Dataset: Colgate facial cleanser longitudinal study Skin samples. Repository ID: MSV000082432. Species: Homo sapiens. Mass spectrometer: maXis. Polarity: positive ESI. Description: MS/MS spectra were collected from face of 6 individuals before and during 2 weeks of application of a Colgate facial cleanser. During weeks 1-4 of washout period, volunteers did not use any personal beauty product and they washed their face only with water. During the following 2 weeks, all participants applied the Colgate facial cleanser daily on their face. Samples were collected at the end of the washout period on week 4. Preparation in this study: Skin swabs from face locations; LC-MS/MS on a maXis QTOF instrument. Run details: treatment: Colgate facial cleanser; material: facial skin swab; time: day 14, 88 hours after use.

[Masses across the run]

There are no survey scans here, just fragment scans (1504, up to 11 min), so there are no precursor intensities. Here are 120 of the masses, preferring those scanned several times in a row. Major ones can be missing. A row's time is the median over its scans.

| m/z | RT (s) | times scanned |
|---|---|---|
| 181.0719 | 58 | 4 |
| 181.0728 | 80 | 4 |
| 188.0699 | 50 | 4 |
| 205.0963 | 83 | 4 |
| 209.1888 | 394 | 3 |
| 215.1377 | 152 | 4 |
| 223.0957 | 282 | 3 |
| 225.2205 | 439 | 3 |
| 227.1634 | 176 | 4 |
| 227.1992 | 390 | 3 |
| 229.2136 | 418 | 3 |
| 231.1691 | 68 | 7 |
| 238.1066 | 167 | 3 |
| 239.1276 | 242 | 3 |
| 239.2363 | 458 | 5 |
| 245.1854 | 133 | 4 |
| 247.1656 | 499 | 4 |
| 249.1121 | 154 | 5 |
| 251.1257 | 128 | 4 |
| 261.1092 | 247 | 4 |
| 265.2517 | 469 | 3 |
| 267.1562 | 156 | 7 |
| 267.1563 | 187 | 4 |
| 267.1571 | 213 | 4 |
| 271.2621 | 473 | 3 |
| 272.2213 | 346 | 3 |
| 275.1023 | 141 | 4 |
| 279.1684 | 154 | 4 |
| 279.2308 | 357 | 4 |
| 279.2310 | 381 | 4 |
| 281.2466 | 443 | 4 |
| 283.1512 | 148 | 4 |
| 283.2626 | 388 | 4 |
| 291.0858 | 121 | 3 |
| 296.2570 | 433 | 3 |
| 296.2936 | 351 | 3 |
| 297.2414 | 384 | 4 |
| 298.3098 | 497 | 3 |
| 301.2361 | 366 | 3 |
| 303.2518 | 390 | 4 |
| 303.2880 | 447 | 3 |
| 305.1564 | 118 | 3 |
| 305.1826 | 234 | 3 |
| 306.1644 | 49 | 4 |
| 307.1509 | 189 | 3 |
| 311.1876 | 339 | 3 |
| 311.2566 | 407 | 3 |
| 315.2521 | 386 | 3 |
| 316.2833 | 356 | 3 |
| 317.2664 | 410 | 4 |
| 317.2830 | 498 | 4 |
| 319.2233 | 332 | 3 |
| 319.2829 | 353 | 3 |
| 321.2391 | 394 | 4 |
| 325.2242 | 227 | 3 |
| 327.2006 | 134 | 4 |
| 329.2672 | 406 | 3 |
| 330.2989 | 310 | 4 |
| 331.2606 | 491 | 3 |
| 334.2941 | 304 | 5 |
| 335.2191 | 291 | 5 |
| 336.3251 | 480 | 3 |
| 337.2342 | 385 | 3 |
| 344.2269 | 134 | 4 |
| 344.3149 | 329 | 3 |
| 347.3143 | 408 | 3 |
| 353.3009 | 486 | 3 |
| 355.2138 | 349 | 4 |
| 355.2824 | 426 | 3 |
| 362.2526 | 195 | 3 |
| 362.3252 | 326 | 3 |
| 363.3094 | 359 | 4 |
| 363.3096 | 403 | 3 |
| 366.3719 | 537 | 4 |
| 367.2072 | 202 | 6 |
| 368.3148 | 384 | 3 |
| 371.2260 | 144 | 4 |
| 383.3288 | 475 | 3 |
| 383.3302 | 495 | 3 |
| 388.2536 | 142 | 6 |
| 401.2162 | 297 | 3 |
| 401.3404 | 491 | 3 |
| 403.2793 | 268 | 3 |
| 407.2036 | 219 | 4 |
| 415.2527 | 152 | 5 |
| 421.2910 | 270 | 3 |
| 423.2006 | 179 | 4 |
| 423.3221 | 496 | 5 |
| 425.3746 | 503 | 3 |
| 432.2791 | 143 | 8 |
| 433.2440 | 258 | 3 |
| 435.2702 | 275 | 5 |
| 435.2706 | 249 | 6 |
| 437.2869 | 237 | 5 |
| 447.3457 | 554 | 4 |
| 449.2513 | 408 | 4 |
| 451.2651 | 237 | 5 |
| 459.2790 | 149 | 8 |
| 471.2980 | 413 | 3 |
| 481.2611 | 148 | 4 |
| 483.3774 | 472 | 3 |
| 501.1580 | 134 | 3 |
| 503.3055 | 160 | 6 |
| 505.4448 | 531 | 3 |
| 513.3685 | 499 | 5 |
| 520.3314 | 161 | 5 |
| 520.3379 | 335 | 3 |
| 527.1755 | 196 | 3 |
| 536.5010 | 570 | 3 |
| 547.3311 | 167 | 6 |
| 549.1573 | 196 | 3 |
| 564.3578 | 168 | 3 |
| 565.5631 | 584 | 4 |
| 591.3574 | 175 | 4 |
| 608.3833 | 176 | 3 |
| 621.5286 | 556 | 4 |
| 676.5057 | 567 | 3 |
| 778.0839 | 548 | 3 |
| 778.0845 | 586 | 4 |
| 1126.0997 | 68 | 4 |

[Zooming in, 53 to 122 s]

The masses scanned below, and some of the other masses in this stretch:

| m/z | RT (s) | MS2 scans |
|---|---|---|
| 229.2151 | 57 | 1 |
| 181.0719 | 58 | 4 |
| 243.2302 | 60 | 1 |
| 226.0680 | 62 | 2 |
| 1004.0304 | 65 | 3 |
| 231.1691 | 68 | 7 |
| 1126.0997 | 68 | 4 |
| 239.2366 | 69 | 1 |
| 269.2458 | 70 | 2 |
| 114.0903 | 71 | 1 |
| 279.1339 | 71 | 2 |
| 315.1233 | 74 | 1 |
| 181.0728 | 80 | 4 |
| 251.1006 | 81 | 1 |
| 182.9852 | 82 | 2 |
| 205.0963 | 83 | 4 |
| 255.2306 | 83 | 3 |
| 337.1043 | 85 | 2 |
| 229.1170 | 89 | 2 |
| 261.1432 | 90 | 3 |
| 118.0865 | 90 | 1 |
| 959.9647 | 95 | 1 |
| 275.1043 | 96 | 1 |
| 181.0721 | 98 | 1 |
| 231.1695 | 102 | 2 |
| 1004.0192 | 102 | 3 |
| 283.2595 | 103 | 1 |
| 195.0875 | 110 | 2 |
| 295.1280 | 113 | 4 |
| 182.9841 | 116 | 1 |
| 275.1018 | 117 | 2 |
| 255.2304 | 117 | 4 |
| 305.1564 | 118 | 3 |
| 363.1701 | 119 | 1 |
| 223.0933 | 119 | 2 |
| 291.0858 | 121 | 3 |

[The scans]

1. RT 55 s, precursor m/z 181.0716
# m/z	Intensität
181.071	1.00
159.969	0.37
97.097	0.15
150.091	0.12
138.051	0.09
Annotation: Ion formula C7H9N4O2+; adduct and structure open. A better scan would help confirm this.

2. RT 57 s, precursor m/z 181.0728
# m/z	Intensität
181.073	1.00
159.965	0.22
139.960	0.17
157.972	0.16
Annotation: Best ion formula, uncertain: C7H9N4O2+. A better scan would help confirm this.

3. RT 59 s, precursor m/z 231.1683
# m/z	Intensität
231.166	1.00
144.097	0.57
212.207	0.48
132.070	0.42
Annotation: Best ion formula, uncertain: C11H23N2O3+. A better scan would help confirm this.

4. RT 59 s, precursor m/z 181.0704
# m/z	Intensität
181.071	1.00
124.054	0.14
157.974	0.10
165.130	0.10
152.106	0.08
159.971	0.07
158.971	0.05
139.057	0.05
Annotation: Best ion formula, uncertain: C7H9N4O2+. A better scan would help confirm this.

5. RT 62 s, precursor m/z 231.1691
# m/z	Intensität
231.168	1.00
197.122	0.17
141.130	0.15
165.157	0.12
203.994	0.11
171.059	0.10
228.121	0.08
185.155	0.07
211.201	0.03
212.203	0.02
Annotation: Best ion formula, uncertain: C11H23N2O3+. A better scan would help confirm this.

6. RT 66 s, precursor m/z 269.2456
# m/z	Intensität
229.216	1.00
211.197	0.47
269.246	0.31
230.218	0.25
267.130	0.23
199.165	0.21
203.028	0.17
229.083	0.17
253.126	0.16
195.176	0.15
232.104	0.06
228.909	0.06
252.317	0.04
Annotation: Ion formula C17H33O2+; adduct and structure open. A better scan would help confirm this.

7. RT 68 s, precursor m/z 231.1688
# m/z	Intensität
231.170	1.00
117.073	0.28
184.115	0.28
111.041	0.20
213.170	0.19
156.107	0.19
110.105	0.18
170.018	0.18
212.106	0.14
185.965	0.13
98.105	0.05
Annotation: Best ion formula, uncertain: C11H23N2O3+. A better scan would help confirm this.

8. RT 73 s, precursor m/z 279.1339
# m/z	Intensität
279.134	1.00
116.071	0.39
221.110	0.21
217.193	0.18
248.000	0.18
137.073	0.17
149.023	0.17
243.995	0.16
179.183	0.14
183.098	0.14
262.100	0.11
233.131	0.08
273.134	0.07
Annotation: Best ion formula, uncertain: C14H19N2O4+. A better scan would help confirm this.

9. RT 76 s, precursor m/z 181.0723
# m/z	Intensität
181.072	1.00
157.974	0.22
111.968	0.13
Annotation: Best ion formula, uncertain: C7H9N4O2+. A better scan would help confirm this.

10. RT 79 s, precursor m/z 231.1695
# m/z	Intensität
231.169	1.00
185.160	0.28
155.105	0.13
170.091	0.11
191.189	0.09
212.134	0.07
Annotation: Ion formula C11H23N2O3+; adduct and structure open. A better scan would help confirm this.

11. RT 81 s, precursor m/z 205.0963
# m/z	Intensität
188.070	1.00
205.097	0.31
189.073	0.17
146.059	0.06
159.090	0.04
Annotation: [M+H]+ of C11H12N2O2, probably Tryptophan, NC(Cc1c[nH]c2ccccc12)C(=O)O. Class: Indoles and derivatives.
Annotated peaks: 146.059 C9H8NO+ (loss of C2H5NO); 188.070 C11H10NO2+ (loss of NH3); 205.097 C11H13N2O2+ (precursor)
Ranked candidates for C11H12N2O2 [M+H]+: Tryptophan, NC(Cc1c[nH]c2ccccc12)C(=O)O 0.82; other 0.18

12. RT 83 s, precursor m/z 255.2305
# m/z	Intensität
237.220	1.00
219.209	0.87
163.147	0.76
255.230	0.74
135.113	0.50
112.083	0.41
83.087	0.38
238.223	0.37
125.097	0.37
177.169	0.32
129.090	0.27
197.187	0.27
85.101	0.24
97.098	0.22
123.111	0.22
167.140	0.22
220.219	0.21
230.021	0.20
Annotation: Likely formula C16H30O2 ([M+H]+, ion C16H31O2+). Much of the strong signal is not assigned to this ion.

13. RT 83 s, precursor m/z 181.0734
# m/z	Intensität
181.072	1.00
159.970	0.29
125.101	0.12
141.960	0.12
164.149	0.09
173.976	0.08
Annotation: Best ion formula, uncertain: C10H10N2Na+. This ion alone may not settle the call.

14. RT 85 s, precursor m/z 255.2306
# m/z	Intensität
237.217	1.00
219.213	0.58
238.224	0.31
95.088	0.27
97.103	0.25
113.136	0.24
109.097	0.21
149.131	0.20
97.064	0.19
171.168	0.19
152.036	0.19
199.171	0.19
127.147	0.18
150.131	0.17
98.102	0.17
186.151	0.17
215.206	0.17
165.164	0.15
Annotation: Ion formula C16H31O2+; adduct and structure open. A better scan would help confirm this. Much of the strong signal is not assigned to this ion.

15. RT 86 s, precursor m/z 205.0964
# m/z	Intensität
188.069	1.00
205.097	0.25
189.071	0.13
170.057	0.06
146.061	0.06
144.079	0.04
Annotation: [M+H]+ of C11H12N2O2, probably Tryptophan, NC(Cc1c[nH]c2ccccc12)C(=O)O. Class: Indoles and derivatives.
Annotated peaks: 146.061 C9H8NO+ (loss of C2H5NO); 188.069 C11H10NO2+ (loss of NH3); 205.097 C11H13N2O2+ (precursor)
Ranked candidates for C11H12N2O2 [M+H]+: Tryptophan, NC(Cc1c[nH]c2ccccc12)C(=O)O 0.82; other 0.18

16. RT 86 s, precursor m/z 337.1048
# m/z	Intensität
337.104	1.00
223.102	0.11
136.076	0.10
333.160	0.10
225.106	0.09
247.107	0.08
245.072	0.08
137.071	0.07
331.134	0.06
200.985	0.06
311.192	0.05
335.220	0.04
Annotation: Best ion formula, uncertain: C18H18NaO5+. This ion alone may not settle the call.

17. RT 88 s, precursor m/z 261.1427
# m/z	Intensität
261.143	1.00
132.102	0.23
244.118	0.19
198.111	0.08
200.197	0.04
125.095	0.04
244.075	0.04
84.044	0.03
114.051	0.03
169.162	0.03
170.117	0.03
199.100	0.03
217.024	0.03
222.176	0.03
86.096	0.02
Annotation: [M+H]+ of C11H20N2O5; a weak lead is gamma-Glutamylleucine, CC(C)CC(NC(=O)CCC(N)C(=O)O)C(=O)O or something close to it. Class: Carboxylic acids and derivatives.
Annotated peaks: 84.044 C4H6NO+; 86.096 C5H12N+; 125.095 C8H13O+; 132.102 C6H14NO2+; 170.117 C9H16NO2+ (loss of C2H5NO3); 198.111 C10H16NO3+ (loss of CH5NO2); 244.118 C11H18NO5+ (loss of NH3); 261.143 C11H21N2O5+ (precursor)

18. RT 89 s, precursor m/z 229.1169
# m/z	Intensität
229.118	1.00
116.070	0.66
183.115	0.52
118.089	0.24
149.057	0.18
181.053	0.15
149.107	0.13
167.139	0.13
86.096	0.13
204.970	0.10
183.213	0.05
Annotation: Ion formula C10H17N2O4+; adduct and structure open. A better scan would help confirm this.

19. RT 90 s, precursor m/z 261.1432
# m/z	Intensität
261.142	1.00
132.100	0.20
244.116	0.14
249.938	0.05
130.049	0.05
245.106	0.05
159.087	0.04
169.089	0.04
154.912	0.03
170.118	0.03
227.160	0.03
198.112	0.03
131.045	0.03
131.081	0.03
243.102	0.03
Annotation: [M+H]+ of C11H20N2O5; a weak lead is gamma-Glutamylleucine, CC(C)CC(NC(=O)CCC(N)C(=O)O)C(=O)O or something close to it. Class: Carboxylic acids and derivatives.
Annotated peaks: 130.049 C5H8NO3+; 131.045 C4H7N2O3+; 131.081 C5H11N2O2+; 132.100 C6H14NO2+; 198.112 C10H16NO3+ (loss of CH5NO2); 244.116 C11H18NO5+ (loss of NH3); 261.142 C11H21N2O5+ (precursor)

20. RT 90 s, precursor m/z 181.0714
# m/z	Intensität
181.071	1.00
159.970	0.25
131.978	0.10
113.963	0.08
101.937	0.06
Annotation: Best ion formula, uncertain: C7H9N4O2+.

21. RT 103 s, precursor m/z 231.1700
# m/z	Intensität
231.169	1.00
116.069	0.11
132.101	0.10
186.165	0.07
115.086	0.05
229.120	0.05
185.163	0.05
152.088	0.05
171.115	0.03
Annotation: Likely formula C11H22N2O3 ([M+H]+, ion C11H23N2O3+).
Annotated peaks: 115.086 C5H11N2O+; 116.069 C5H10NO2+; 132.101 C6H14NO2+ (loss of C5H9NO); 185.163 C10H21N2O+ (loss of CH2O2); 231.169 C11H23N2O3+ (precursor)
Ranked candidates for C11H22N2O3 [M+H]+: Valylleucine, CC(C)CC(NC(=O)C(N)C(C)C)C(=O)O 0.07; 2-amino-5-(hexanoylamino)pentanoic acid, CCCCCC(=O)NCCCC(N)C(=O)O (in silico) 0.03; other 0.90

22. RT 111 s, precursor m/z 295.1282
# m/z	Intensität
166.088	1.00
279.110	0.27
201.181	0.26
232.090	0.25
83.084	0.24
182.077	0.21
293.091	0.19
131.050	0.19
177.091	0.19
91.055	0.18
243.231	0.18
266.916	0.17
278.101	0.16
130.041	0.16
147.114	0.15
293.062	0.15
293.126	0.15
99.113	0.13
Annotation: Losses from the precursor: NH3 to 278.101. Small ions: 91.055 C7H7+, 83.084 C6H11+. Possible markers: 91.055 (benzyl or tropylium).

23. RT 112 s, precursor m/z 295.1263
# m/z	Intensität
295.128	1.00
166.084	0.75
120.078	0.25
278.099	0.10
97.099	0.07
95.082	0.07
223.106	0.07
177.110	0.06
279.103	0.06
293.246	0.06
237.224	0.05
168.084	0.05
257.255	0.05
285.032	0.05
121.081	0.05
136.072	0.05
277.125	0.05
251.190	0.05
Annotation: [M+H]+ of C14H18N2O5; best candidate, uncertain: Glutamylphenylalanine, NC(CCC(=O)NC(Cc1ccccc1)C(=O)O)C(=O)O. Class: Carboxylic acids and derivatives.
Annotated peaks: 166.084 C9H12NO2+; 223.106 C11H15N2O3+ (loss of C3H4O2); 278.099 C14H16NO5+ (loss of NH3); 295.128 C14H19N2O5+ (precursor)
Ranked candidates for C14H18N2O5 [M+H]+: Glutamylphenylalanine, NC(CCC(=O)NC(Cc1ccccc1)C(=O)O)C(=O)O 0.56; other 0.44

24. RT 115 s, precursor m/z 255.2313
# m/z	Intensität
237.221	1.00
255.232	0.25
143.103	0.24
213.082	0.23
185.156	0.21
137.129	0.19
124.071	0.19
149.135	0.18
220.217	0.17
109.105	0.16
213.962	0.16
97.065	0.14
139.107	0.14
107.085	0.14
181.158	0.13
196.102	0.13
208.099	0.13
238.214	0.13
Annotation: Likely formula C16H30O2 ([M+H]+, ion C16H31O2+). Much of the strong signal is not assigned to this ion.

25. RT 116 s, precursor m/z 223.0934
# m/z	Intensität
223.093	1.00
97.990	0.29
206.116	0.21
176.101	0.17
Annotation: Best ion formula, uncertain: C10H16NaO4+. A better scan would help confirm this.

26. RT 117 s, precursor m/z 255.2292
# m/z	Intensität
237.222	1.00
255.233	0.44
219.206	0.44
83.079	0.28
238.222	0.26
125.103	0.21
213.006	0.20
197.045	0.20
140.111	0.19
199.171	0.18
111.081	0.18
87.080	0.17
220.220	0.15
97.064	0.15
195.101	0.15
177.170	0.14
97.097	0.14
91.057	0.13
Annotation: Ion formula C16H31O2+; adduct and structure open. A better scan would help confirm this.

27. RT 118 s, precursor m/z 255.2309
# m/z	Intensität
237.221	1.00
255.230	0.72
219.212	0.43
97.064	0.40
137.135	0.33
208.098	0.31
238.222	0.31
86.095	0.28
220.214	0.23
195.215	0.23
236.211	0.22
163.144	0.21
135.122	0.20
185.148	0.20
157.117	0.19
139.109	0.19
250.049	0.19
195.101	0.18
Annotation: Losses from the precursor: H2O to 237.221.

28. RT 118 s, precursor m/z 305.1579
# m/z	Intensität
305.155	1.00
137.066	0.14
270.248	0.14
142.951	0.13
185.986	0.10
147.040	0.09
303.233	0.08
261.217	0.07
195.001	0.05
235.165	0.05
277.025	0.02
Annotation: Best ion formula, uncertain: C12H26NaO7+. This ion alone may not settle the call.

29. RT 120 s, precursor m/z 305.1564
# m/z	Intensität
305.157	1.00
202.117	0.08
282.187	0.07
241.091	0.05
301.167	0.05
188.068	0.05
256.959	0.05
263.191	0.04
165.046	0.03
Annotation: Best ion formula, uncertain: C12H26NaO7+. This ion alone may not settle the call.

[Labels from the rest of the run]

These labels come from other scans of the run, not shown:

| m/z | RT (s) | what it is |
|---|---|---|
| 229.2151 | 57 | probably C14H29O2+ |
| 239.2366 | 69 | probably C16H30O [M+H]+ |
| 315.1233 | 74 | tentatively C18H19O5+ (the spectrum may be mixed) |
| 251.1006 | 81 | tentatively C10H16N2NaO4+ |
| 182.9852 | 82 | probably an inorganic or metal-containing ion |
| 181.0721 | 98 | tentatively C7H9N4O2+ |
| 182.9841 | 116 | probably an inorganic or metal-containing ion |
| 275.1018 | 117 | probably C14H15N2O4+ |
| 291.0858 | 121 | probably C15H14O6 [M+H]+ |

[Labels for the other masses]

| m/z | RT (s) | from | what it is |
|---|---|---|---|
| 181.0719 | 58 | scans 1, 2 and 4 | probably C7H9N4O2+ |
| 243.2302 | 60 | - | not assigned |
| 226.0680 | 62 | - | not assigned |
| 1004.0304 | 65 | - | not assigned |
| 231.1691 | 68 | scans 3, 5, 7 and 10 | tentatively C11H23N2O3+ |
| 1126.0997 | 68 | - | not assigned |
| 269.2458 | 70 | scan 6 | probably C17H33O2+ |
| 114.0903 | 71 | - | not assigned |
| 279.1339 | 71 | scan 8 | tentatively C14H19N2O4+ |
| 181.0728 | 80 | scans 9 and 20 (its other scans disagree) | tentatively C7H9N4O2+ |
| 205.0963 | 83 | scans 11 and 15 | likely Tryptophan, C11H12N2O2 [M+H]+ |
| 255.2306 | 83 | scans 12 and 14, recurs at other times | probably C16H30O2 [M+H]+ (the spectrum may be mixed) (perhaps background, or a peak's tail) |
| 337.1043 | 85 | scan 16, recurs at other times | tentatively C18H18NaO5+ (perhaps background, or a peak's tail) |
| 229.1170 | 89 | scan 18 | probably C10H17N2O4+ |
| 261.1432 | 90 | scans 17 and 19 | tentatively gamma-Glutamylleucine or an isomer, C11H20N2O5 [M+H]+ |
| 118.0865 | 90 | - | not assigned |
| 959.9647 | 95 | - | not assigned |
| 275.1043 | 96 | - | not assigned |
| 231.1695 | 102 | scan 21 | probably C11H22N2O3 [M+H]+ |
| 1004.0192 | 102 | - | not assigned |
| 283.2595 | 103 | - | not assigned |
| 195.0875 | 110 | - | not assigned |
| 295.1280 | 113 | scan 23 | tentatively Glutamylphenylalanine, C14H18N2O5 [M+H]+ |
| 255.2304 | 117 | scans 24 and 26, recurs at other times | probably C16H30O2 [M+H]+ (the spectrum may be mixed) (perhaps background, or a peak's tail) |
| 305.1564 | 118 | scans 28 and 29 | tentatively C12H26NaO7+ |
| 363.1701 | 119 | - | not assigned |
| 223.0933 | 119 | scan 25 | tentatively C10H16NaO4+ |